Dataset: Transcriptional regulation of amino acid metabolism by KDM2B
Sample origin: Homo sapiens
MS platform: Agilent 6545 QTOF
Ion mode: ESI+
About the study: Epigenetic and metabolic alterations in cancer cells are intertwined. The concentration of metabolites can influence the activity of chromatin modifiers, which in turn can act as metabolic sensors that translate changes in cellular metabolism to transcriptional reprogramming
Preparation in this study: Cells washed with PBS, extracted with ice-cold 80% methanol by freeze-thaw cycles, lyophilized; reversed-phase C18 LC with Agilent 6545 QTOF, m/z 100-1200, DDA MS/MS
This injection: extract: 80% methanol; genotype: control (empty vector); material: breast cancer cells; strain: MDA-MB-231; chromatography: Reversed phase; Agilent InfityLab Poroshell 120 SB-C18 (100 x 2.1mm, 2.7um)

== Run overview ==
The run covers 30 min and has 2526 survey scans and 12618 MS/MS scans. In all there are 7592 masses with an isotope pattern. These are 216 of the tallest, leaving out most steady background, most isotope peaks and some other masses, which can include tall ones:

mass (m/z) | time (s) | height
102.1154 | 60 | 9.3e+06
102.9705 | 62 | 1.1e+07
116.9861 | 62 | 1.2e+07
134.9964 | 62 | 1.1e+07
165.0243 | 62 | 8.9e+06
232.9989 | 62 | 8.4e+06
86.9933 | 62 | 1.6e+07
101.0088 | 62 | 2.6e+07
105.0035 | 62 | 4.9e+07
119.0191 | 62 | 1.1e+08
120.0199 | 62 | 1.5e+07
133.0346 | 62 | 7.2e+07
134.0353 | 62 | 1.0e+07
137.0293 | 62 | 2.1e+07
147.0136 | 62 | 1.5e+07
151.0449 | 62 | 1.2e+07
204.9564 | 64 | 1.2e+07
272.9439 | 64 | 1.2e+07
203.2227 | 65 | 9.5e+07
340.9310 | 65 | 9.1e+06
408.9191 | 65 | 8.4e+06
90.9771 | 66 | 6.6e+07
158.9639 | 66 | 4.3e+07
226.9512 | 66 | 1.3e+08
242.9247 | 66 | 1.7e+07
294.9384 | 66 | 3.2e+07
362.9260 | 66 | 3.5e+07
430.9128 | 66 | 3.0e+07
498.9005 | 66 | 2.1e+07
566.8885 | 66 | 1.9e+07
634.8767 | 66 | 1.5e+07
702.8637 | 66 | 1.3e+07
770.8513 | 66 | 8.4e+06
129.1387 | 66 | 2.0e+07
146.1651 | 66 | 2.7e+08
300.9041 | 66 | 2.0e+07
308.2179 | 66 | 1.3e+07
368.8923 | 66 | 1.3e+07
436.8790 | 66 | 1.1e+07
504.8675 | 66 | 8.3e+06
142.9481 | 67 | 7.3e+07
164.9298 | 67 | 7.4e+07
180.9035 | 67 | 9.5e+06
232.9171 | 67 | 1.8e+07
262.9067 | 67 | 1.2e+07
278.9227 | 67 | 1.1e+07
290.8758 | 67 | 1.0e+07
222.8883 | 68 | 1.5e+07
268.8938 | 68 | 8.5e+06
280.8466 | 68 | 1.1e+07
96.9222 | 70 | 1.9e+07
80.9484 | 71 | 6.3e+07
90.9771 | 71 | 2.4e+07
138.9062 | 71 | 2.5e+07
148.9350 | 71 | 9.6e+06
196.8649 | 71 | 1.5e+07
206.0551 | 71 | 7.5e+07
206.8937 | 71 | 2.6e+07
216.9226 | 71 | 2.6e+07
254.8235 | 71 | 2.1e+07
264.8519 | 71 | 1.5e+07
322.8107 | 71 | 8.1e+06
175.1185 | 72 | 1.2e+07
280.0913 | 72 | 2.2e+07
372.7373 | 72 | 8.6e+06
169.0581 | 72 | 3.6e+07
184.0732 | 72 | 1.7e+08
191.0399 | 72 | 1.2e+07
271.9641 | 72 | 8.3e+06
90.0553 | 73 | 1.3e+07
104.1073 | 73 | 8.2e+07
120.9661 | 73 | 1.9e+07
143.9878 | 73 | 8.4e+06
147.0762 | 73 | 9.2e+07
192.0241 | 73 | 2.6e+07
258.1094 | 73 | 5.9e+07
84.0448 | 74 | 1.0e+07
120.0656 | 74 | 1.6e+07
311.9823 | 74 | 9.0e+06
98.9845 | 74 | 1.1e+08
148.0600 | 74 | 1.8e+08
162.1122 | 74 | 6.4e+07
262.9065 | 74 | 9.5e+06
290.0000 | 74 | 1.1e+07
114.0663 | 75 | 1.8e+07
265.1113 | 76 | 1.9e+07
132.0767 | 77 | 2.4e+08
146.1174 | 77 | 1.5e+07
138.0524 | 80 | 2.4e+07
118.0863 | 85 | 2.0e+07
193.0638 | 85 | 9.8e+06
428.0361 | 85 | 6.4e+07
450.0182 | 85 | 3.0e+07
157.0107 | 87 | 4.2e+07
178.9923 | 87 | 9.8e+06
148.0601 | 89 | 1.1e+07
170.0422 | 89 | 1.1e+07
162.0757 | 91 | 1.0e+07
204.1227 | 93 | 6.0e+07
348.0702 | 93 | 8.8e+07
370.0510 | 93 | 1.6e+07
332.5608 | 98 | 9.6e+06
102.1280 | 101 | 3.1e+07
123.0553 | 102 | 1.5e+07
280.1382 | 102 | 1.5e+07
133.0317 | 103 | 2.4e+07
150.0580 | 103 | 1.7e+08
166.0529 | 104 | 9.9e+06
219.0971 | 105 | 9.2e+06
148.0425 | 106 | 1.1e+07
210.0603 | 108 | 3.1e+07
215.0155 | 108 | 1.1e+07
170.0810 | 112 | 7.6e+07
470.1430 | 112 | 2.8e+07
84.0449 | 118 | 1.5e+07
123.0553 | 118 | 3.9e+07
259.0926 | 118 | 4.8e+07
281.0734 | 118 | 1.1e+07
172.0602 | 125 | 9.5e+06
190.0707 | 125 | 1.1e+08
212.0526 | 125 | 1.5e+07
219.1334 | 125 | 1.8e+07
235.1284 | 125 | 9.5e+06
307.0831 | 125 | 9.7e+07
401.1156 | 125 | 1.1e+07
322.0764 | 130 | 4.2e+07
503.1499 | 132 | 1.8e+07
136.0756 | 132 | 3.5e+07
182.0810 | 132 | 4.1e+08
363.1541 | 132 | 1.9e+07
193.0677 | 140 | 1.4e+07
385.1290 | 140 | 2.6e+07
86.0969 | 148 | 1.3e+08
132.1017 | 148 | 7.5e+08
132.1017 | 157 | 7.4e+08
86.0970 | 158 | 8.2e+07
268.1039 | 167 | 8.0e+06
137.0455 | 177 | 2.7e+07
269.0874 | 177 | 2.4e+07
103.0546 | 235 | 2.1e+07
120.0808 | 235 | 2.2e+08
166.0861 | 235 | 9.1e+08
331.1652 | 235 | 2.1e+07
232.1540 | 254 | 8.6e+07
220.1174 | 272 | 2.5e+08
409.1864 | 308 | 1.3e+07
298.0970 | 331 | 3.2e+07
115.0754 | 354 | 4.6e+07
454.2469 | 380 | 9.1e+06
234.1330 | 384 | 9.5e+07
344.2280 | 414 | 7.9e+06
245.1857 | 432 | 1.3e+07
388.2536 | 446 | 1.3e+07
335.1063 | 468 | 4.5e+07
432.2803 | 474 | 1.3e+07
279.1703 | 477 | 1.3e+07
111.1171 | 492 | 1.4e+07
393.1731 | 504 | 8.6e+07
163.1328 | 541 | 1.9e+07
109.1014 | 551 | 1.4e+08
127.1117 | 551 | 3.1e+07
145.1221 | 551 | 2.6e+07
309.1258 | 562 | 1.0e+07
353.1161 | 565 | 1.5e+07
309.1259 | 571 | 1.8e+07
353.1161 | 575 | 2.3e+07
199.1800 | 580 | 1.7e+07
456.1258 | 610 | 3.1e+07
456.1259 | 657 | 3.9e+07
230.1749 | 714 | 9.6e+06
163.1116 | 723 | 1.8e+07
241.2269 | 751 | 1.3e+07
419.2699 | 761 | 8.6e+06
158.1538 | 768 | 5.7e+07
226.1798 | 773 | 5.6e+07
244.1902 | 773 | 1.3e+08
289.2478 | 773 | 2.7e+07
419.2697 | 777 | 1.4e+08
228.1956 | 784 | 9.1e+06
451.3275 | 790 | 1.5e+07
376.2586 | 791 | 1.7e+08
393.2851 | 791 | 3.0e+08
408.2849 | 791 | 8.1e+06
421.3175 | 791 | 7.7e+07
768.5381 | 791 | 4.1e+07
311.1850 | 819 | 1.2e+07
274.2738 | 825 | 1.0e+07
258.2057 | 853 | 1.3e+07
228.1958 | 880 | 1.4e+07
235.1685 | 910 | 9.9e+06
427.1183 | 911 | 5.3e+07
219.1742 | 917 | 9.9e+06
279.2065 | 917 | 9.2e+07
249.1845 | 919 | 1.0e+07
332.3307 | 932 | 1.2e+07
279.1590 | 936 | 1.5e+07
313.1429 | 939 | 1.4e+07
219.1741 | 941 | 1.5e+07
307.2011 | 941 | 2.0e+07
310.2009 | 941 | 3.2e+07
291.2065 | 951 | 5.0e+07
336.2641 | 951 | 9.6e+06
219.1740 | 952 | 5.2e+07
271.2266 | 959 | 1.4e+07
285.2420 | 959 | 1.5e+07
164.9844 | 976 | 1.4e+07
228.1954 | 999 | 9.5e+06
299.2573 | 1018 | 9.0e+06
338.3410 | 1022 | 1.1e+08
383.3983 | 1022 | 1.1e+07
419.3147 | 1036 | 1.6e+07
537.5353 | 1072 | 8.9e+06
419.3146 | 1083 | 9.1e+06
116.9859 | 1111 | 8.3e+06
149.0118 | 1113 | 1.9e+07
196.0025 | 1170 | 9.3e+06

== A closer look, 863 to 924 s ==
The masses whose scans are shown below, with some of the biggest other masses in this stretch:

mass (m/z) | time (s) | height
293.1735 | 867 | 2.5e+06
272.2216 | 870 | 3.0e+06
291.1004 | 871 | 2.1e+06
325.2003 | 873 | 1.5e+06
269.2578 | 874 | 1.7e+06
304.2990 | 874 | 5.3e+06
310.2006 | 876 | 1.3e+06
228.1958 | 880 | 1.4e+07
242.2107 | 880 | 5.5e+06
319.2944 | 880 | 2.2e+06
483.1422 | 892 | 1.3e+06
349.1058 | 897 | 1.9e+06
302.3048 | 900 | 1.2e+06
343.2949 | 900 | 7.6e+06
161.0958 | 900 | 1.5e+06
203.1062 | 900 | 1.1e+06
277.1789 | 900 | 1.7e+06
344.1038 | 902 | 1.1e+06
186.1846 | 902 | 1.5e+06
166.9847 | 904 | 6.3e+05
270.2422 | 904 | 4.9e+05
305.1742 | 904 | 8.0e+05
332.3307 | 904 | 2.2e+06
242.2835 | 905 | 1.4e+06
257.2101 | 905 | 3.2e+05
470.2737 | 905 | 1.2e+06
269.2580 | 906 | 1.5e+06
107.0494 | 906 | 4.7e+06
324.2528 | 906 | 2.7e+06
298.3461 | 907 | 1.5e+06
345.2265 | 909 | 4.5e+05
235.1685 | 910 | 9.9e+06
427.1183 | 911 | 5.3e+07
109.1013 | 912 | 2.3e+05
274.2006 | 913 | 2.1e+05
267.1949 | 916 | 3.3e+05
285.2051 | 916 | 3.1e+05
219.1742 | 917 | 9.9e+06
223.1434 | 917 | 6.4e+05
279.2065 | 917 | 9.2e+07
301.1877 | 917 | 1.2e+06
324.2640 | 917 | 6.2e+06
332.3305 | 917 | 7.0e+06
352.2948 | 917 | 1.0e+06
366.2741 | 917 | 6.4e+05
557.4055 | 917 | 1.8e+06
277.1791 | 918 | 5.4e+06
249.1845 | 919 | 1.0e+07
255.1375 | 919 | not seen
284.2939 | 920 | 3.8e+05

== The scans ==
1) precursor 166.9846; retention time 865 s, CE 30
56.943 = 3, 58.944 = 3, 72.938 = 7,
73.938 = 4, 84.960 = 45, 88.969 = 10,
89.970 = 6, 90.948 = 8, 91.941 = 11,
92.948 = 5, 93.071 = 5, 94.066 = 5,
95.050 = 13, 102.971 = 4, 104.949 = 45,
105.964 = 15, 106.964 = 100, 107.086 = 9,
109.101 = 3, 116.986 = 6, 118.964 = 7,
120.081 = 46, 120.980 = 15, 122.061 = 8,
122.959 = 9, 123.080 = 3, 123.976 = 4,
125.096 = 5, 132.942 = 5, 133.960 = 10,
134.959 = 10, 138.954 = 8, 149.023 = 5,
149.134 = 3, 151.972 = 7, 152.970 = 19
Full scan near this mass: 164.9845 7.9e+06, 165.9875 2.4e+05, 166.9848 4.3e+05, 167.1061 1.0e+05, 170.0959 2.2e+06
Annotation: Likely inorganic or metal-containing ion. (p = 0.80)

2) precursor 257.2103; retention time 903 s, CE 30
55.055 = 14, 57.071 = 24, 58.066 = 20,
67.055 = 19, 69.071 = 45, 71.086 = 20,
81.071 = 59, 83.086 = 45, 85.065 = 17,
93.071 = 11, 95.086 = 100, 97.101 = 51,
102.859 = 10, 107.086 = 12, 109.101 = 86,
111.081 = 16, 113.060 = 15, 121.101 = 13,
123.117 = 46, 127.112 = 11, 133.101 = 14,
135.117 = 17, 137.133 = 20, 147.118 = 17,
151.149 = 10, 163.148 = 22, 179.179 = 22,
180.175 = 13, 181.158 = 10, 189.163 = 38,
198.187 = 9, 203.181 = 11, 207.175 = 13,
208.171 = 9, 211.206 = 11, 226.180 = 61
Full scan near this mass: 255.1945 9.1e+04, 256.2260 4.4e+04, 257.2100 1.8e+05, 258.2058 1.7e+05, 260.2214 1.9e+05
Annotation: Likely formula C15H28O3 ([M+H]+, ion C15H29O3+). (p = 0.92).
Fragment ions:
- 55.055 C4H7+
- 57.071 C4H9+
- 67.055 C5H7+ (loss of C10H22O3)
- 69.071 C5H9+ (loss of C10H20O3)
- 71.086 C5H11+ (loss of C10H18O3)
- 81.071 C6H9+ (loss of C9H20O3)
- 83.086 C6H11+ (loss of C9H18O3)
- 85.065 C5H9O+ (loss of C10H20O2)
- 93.071 C7H9+
- 95.086 C7H11+ (loss of C8H18O3)
- 97.101 C7H13+ (loss of C8H16O3)
- 107.086 C8H11+
- 109.101 C8H13+ (loss of C7H16O3)
- 111.081 C7H11O+ (loss of C8H18O2)
- 113.060 C6H9O2+ (loss of C9H20O)
- 121.101 C9H13+
- 123.117 C9H15+ (loss of C6H14O3)
- 127.112 C8H15O+ (loss of C7H14O2)
- 133.101 C10H13+
- 135.117 C10H15+
- 137.133 C10H17+ (loss of C5H12O3)
- 151.149 C11H19+ (loss of C4H10O3)
- 163.148 C12H19+
- 203.181 C15H23+ (loss of 3 H2O)
- 207.175 C14H23O+
- 211.206 C14H27O+ (loss of CH2O2)

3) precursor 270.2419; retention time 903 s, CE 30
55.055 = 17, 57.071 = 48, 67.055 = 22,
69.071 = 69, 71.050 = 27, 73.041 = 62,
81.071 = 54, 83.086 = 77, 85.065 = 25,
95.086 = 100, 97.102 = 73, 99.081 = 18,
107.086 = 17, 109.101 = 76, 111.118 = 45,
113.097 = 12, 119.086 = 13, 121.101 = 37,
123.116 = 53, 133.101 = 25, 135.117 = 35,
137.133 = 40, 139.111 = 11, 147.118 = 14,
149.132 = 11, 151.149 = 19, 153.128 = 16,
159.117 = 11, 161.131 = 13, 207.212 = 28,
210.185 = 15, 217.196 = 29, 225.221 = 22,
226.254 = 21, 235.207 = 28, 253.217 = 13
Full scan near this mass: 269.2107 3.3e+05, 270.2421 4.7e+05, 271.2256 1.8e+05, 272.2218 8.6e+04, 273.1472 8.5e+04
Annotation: The ion is C16H32NO2+. (p = 0.99).
Fragment ions:
- 55.055 C4H7+
- 57.071 C4H9+
- 67.055 C5H7+
- 69.071 C5H9+
- 71.050 C4H7O+ (loss of C12H25NO)
- 81.071 C6H9+ (loss of C10H23NO2)
- 83.086 C6H11+ (loss of C10H21NO2)
- 85.065 C5H9O+ (loss of C11H23NO)
- 95.086 C7H11+ (loss of C9H21NO2)
- 97.102 C7H13+ (loss of C9H19NO2)
- 99.081 C6H11O+ (loss of C10H21NO)
- 107.086 C8H11+
- 109.101 C8H13+ (loss of C8H19NO2)
- 111.118 C8H15+ (loss of C8H17NO2)
- 113.097 C7H13O+ (loss of C9H19NO)
- 119.086 C9H11+
- 121.101 C9H13+
- 123.116 C9H15+ (loss of C7H17NO2)
- 133.101 C10H13+
- 135.117 C10H15+
- 137.133 C10H17+ (loss of C6H15NO2)
- 147.118 C11H15+
- 151.149 C11H19+ (loss of C5H13NO2)
- 153.128 C10H17O+ (loss of C6H15NO)
- 207.212 C15H27+ (loss of CH5NO2)
- 210.185 C13H24NO+ (loss of C3H8O)
- 217.196 C16H25+ (loss of 2 H2O + NH3)
- 225.221 C15H29O+ (loss of CH3NO)
- 226.254 C15H32N+ (loss of CO2)
- 235.207 C16H27O+ (loss of H2O + NH3)
- 253.217 C16H29O2+ (loss of NH3)

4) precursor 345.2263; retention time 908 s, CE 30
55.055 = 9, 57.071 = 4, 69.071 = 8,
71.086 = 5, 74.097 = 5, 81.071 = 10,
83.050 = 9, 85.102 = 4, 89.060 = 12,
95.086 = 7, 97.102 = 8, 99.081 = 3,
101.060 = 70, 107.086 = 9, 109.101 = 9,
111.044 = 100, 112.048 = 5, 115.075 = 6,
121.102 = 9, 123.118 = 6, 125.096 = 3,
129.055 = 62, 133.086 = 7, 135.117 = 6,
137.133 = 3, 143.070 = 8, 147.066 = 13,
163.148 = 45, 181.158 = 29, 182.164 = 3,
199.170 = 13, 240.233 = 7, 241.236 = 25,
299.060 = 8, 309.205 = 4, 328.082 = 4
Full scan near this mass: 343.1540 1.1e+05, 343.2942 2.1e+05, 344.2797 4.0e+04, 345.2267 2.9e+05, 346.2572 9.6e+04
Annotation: Likely formula C18H32O6 ([M+H]+, ion C18H33O6+). (p = 0.95).
Candidates for C18H32O6 [M+H]+, with the chance of each:
- 0.12 O=C(O)CCCCCCCCCCCOC(=O)CCCCC(=O)O (in silico)
- 0.88 something else
Fragment ions:
- 55.055 C4H7+
- 57.071 C4H9+
- 69.071 C5H9+
- 71.086 C5H11+
- 81.071 C6H9+
- 83.050 C5H7O+
- 89.060 C4H9O2+
- 95.086 C7H11+
- 97.102 C7H13+
- 101.060 C5H9O2+
- 107.086 C8H11+
- 109.101 C8H13+
- 111.044 C6H7O2+
- 115.075 C6H11O2+
- 121.102 C9H13+
- 123.118 C9H15+
- 129.055 C6H9O3+
- 133.086 C6H13O3+
- 135.117 C10H15+
- 143.070 C7H11O3+
- 147.066 C6H11O4+ (loss of C12H22O2)
- 163.148 C12H19+ (loss of C6H14O6)
- 199.170 C12H23O2+ (loss of C6H10O4)

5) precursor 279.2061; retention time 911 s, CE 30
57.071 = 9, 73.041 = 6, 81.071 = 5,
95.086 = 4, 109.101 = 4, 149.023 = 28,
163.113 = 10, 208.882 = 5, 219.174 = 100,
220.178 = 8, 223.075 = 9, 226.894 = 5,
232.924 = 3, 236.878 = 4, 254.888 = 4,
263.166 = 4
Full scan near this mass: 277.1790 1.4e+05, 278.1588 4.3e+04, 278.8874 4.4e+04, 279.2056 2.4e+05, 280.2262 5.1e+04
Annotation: Likely formula C16H26N2O2 ([M+H]+, ion C16H27N2O2+). (p = 0.96).
Candidates for C16H26N2O2 [M+H]+, with the chance of each:
- 0.26 (3,5-ditert-butyl-4-hydroxyphenyl)methylurea, CC(C)(C)c1cc(CNC(N)=O)cc(C(C)(C)C)c1O
- 0.12 CN(Cc1cc(C(C)(C)C)c(O)c(C(C)(C)C)c1)N=O (in silico)
- 0.62 something else
Fragment ions:
- 57.071 C4H9+
- 73.041 C2H5N2O+
- 81.071 C6H9+ (loss of C10H18N2O2)
- 95.086 C7H11+ (loss of C9H16N2O2)
- 109.101 C8H13+ (loss of C8H14N2O2)
- 163.113 C11H15O+ (loss of C5H12N2O)
- 219.174 C15H23O+ (loss of CH4N2O)

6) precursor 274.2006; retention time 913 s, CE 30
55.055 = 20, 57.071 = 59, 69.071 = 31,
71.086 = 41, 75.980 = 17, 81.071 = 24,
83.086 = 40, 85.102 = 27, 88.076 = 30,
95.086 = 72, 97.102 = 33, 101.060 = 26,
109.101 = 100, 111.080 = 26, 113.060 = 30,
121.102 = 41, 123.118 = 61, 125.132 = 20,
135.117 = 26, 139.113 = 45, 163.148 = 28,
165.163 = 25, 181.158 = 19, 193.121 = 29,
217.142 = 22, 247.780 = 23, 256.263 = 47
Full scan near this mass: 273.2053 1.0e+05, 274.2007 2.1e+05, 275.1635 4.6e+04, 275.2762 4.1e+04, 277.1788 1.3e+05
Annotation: The ion is C14H28NO4+. (p = 1.00).
Fragment ions:
- 55.055 C4H7+
- 57.071 C4H9+
- 69.071 C5H9+
- 71.086 C5H11+
- 81.071 C6H9+ (loss of C8H19NO4)
- 83.086 C6H11+ (loss of C8H17NO4)
- 85.102 C6H13+ (loss of C8H15NO4)
- 95.086 C7H11+ (loss of C7H17NO4)
- 97.102 C7H13+ (loss of C7H15NO4)
- 101.060 C5H9O2+ (loss of C9H19NO2)
- 109.101 C8H13+ (loss of C6H15NO4)
- 113.060 C6H9O2+ (loss of C8H19NO2)
- 121.102 C9H13+
- 123.118 C9H15+ (loss of C5H13NO4)
- 125.132 C9H17+ (loss of C5H11NO4)
- 135.117 C10H15+
- 139.113 C9H15O+ (loss of C5H13NO3)
- 163.148 C12H19+

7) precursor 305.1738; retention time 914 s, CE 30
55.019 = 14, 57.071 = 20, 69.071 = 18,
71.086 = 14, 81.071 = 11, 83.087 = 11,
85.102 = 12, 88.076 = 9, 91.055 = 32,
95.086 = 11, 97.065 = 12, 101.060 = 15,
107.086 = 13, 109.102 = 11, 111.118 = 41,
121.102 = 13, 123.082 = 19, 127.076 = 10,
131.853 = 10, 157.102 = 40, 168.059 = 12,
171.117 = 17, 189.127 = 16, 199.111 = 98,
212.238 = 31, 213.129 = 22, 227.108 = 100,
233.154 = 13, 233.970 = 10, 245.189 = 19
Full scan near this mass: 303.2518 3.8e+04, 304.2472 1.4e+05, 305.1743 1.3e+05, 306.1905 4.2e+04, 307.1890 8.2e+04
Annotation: Likely formula C18H24O4 ([M+H]+, ion C18H25O4+). (p = 0.93).
Fragment ions:
- 55.019 C3H3O+
- 57.071 C4H9+
- 69.071 C5H9+
- 71.086 C5H11+
- 81.071 C6H9+
- 83.087 C6H11+
- 85.102 C6H13+
- 91.055 C7H7+
- 95.086 C7H11+
- 97.065 C6H9O+
- 101.060 C5H9O2+
- 107.086 C8H11+ (loss of C10H14O4)
- 109.102 C8H13+ (loss of C10H12O4)
- 111.118 C8H15+ (loss of C10H10O4)
- 121.102 C9H13+ (loss of C9H12O4)
- 123.082 C8H11O+ (loss of C10H14O3)
- 127.076 C7H11O2+ (loss of C11H14O2)
- 157.102 C12H13+ (loss of C6H12O4)
- 171.117 C13H15+ (loss of C5H10O4)
- 213.129 C15H17O+ (loss of C3H8O3)
- 227.108 C15H15O2+
- 233.154 C15H21O2+ (loss of C3H4O2)

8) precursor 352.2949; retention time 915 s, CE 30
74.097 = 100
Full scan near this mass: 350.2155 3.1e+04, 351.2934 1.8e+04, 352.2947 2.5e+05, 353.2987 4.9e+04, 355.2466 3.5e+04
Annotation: Level 4: C20H37N3O2 | [M+H]+.
Fragment ions:
- 74.097 C4H12N+

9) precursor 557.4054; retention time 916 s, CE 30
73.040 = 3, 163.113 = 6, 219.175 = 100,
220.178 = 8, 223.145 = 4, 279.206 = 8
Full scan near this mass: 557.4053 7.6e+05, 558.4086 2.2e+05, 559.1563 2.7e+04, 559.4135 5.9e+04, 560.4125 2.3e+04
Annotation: Comes out with scan 5, and together they fit one molecule, C16H26N2O2, as [M+H]+ there and [2M+H]+ here. So this ion is probably C32H53N4O4+.
Candidates for C16H26N2O2 [2M+H]+, with the chance of each:
- 0.29 (3,5-ditert-butyl-4-hydroxyphenyl)methylurea, CC(C)(C)c1cc(CNC(N)=O)cc(C(C)(C)C)c1O
- 0.10 CN(Cc1cc(C(C)(C)C)c(O)c(C(C)(C)C)c1)N=O (in silico)
- 0.61 something else
Fragment ions:
- 163.113 C11H15O+
- 219.175 C15H23O+
- 223.145 C12H19N2O2+

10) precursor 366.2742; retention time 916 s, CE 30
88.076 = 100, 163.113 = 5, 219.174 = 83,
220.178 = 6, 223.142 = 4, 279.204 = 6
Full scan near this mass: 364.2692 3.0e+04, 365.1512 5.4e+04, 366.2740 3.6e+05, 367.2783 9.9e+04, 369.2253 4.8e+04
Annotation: Formula only (level 4): C20H35N3O3, [M+H]+.
Fragment ions:
- 88.076 C4H10NO+
- 163.113 C11H15O+
- 219.174 C15H23O+ (loss of C5H13N3O2)

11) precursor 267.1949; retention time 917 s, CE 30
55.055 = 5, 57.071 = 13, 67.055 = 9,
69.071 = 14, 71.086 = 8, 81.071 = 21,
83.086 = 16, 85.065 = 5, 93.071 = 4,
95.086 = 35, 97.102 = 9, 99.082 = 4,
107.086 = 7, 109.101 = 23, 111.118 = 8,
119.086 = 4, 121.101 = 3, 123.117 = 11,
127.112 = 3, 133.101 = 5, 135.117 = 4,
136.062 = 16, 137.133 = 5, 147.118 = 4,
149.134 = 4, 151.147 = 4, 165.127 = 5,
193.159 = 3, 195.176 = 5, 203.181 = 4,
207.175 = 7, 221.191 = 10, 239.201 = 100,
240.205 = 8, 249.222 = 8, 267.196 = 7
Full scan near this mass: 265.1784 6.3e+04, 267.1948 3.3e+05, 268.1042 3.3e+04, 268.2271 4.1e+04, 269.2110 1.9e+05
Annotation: The ion is C16H27O3+. (p = 1.00).
Fragment ions:
- 55.055 C4H7+
- 57.071 C4H9+
- 67.055 C5H7+
- 69.071 C5H9+ (loss of C11H18O3)
- 71.086 C5H11+ (loss of C11H16O3)
- 81.071 C6H9+ (loss of C10H18O3)
- 83.086 C6H11+ (loss of C10H16O3)
- 85.065 C5H9O+ (loss of C11H18O2)
- 95.086 C7H11+ (loss of C9H16O3)
- 97.102 C7H13+ (loss of C9H14O3)
- 107.086 C8H11+ (loss of C8H16O3)
- 109.101 C8H13+ (loss of C8H14O3)
- 111.118 C8H15+ (loss of C8H12O3)
- 119.086 C9H11+ (loss of C7H16O3)
- 123.117 C9H15+ (loss of C7H12O3)
- 133.101 C10H13+ (loss of C6H14O3)
- 135.117 C10H15+ (loss of C6H12O3)
- 137.133 C10H17+ (loss of C6H10O3)
- 147.118 C11H15+ (loss of C5H12O3)
- 149.134 C11H17+ (loss of C5H10O3)
- 203.181 C15H23+ (loss of CH2O2 + H2O)
- 207.175 C14H23O+ (loss of C2H4O2)
- 221.191 C15H25O+ (loss of CH2O2)
- 239.201 C15H27O2+ (loss of CO)
- 267.196 C16H27O3+ precursor

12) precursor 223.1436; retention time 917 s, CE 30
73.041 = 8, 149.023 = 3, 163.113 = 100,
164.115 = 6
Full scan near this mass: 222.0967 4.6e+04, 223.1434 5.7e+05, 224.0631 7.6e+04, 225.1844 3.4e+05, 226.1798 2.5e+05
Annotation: The ion is C12H19N2O2+. (p = 0.98). Likely class: Benzene and substituted derivatives.
Fragment ions:
- 73.041 C2H5N2O+ (loss of C10H14O)
- 163.113 C11H15O+ (loss of CH4N2O)

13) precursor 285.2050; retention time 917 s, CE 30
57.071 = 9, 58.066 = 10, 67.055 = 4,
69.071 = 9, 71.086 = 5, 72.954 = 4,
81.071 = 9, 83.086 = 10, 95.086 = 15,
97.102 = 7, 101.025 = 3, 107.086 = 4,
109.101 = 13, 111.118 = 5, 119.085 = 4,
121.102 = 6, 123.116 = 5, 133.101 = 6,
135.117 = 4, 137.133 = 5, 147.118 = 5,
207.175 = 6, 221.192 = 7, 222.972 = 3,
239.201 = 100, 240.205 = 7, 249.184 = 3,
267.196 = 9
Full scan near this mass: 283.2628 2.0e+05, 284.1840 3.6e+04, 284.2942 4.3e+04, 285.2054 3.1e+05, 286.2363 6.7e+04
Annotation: Likely formula C16H28O4 ([M+H]+, ion C16H29O4+). (p = 0.81).
Fragment ions:
- 57.071 C4H9+
- 69.071 C5H9+
- 71.086 C5H11+
- 81.071 C6H9+
- 83.086 C6H11+
- 95.086 C7H11+ (loss of C9H18O4)
- 97.102 C7H13+ (loss of C9H16O4)
- 109.101 C8H13+ (loss of C8H16O4)
- 111.118 C8H15+ (loss of C8H14O4)
- 119.085 C9H11+
- 121.102 C9H13+ (loss of C7H16O4)
- 123.116 C9H15+ (loss of C7H14O4)
- 133.101 C10H13+
- 135.117 C10H15+ (loss of C6H14O4)
- 137.133 C10H17+ (loss of C6H12O4)
- 147.118 C11H15+
- 207.175 C14H23O+ (loss of C2H6O3)
- 239.201 C15H27O2+ (loss of CH2O2)
- 267.196 C16H27O3+ (loss of H2O)

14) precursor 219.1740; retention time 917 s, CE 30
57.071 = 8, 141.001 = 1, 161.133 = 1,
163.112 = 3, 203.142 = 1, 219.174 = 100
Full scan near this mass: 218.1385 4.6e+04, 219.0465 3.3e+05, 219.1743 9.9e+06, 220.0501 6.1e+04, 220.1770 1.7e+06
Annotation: Comes out with scan 5, whose fragments include this mass, so it may be a piece broken off in the ion source. Without that clue: Likely formula C15H22O ([M+H]+, ion C15H23O+). (p = 0.99).
Candidates for C15H22O [M+H]+, with the chance of each:
- 0.13 3,5-Di-tert-butylbenzaldehyde, CC(C)(C)c1cc(C=O)cc(C(C)(C)C)c1
- 0.87 something else
Fragment ions:
- 57.071 C4H9+ (loss of C11H14O)
- 161.133 C12H17+ (loss of C3H6O)
- 163.112 C11H15O+ (loss of C4H8)
- 219.174 C15H23O+ precursor

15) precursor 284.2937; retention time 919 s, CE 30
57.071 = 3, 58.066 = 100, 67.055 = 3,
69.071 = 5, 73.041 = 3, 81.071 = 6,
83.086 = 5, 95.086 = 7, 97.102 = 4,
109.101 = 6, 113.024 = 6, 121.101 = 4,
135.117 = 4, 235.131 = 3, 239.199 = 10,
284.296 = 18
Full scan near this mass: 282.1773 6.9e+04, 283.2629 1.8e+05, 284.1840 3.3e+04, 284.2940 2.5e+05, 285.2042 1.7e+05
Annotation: Tentative composition C18H38NO+. Another ion of the same compound would help confirm this. (p = 0.62).
Fragment ions:
- 69.071 C5H9+
- 81.071 C6H9+
- 83.086 C6H11+
- 95.086 C7H11+
- 109.101 C8H13+
- 135.117 C10H15+
- 284.296 C18H38NO+ precursor

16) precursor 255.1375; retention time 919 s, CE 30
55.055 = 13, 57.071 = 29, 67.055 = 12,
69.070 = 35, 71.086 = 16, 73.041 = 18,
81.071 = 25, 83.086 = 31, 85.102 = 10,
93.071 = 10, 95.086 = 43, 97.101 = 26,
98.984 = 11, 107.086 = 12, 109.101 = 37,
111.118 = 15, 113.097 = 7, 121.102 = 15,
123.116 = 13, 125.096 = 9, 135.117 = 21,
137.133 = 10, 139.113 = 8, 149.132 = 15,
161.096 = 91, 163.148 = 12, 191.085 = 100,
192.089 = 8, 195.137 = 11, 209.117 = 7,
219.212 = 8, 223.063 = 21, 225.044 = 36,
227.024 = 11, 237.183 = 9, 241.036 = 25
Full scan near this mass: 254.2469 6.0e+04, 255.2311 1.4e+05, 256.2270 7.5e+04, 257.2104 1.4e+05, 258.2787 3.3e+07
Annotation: Likely formula C17H18O2 ([M+H]+, ion C17H19O2+). (p = 0.90).
Fragment ions:
- 55.055 C4H7+
- 57.071 C4H9+ (loss of C13H10O2)
- 67.055 C5H7+ (loss of C12H12O2)
- 69.070 C5H9+ (loss of C12H10O2)
- 71.086 C5H11+ (loss of C12H8O2)
- 81.071 C6H9+ (loss of C11H10O2)
- 83.086 C6H11+ (loss of C11H8O2)
- 85.102 C6H13+ (loss of C11H6O2)
- 93.071 C7H9+ (loss of C10H10O2)
- 95.086 C7H11+ (loss of C10H8O2)
- 97.101 C7H13+ (loss of C10H6O2)
- 107.086 C8H11+ (loss of C9H8O2)
- 109.101 C8H13+ (loss of C9H6O2)
- 113.097 C7H13O+ (loss of C10H6O)
- 121.102 C9H13+ (loss of C8H6O2)
- 123.116 C9H15+ (loss of C8H4O2)
- 125.096 C8H13O+ (loss of C9H6O)
- 135.117 C10H15+ (loss of C7H4O2)
- 139.113 C9H15O+ (loss of C8H4O)
- 161.096 C11H13O+ (loss of C6H6O)
- 191.085 C15H11+

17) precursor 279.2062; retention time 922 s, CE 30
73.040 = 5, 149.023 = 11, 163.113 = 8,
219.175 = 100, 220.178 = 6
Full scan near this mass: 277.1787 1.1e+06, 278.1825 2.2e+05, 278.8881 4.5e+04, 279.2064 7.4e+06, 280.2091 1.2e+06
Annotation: Likely formula C16H26N2O2 ([M+H]+, ion C16H27N2O2+). (p = 0.97). Likely class: Benzene and substituted derivatives.
Fragment ions:
- 73.040 C2H5N2O+
- 163.113 C11H15O+ (loss of C5H12N2O)
- 219.175 C15H23O+ (loss of CH4N2O)

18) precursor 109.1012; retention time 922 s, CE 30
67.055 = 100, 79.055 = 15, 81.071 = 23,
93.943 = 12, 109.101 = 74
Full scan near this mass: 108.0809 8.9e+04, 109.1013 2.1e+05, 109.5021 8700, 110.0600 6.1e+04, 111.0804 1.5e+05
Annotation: The ion is C8H13+. (p = 1.00).
Fragment ions:
- 67.055 C5H7+ (loss of C3H6)
- 79.055 C6H7+ (loss of C2H6)
- 81.071 C6H9+ (loss of C2H4)
- 109.101 C8H13+ precursor

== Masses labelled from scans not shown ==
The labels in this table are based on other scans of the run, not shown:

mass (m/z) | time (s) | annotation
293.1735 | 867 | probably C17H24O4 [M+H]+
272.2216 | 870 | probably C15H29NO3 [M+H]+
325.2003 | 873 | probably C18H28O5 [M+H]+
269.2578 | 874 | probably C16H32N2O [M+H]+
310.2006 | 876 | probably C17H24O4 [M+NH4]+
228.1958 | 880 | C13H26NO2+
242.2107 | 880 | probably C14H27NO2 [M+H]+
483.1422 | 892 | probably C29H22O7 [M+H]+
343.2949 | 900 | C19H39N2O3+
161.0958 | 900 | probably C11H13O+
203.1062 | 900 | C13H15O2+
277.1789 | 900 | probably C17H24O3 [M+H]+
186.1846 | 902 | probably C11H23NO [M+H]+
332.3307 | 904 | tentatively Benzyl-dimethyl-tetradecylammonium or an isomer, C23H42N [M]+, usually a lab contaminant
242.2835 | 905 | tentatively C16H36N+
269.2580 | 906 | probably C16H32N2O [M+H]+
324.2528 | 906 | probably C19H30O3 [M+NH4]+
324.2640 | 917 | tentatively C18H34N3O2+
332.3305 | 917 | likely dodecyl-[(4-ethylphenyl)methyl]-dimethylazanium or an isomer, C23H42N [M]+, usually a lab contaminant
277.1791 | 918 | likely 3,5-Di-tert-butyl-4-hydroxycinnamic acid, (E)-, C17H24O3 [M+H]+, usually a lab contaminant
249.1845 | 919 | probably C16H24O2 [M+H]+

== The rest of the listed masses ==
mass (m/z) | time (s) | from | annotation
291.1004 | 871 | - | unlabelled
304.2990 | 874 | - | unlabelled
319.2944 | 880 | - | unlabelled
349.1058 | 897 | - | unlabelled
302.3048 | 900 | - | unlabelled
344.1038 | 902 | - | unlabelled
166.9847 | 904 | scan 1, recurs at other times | probably an inorganic or metal-containing ion (perhaps background, or a peak's tail)
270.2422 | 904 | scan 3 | C16H32NO2+
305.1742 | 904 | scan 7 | probably C18H24O4 [M+H]+
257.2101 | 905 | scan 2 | probably C15H28O3 [M+H]+
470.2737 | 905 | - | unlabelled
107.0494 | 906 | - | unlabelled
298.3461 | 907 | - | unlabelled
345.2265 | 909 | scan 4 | probably C18H32O6 [M+H]+
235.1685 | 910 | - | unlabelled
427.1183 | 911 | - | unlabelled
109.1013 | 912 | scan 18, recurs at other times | C8H13+ (perhaps background, or a peak's tail)
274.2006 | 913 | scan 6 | C14H28NO4+
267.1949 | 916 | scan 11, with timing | probably [M+H-H2O]+ of the molecule that gives 285.2051 (C16H28O4)
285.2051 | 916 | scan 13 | probably C16H28O4 [M+H]+
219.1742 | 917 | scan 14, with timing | C15H23O+, probably an in-source fragment of the molecule that gives 279.2065 (C16H26N2O2)
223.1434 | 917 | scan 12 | C12H19N2O2+
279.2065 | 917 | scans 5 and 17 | probably C16H26N2O2 [M+H]+
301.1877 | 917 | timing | probably [M+Na]+ of the molecule that gives 279.2065 (C16H26N2O2)
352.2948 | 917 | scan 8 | probably C20H37N3O2 [M+H]+
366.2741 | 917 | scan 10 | probably C20H35N3O3 [M+H]+
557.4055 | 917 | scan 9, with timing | probably [2M+H]+ of the molecule that gives 279.2065 (C16H26N2O2)
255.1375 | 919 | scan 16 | probably C17H18O2 [M+H]+ (not in the survey scan, so doubtful)
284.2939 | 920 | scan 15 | tentatively C18H38NO+

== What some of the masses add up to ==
- At 916 s, 2 masses probably come from one molecule, C16H28O4: 285.2051 [M+H]+ and 267.1949 [M+H-H2O]+.
- At 917 s, 4 masses probably come from one molecule, C16H26N2O2: 279.2065 [M+H]+, 301.1877 [M+Na]+, 557.4055 [2M+H]+ and 219.1742 fragment.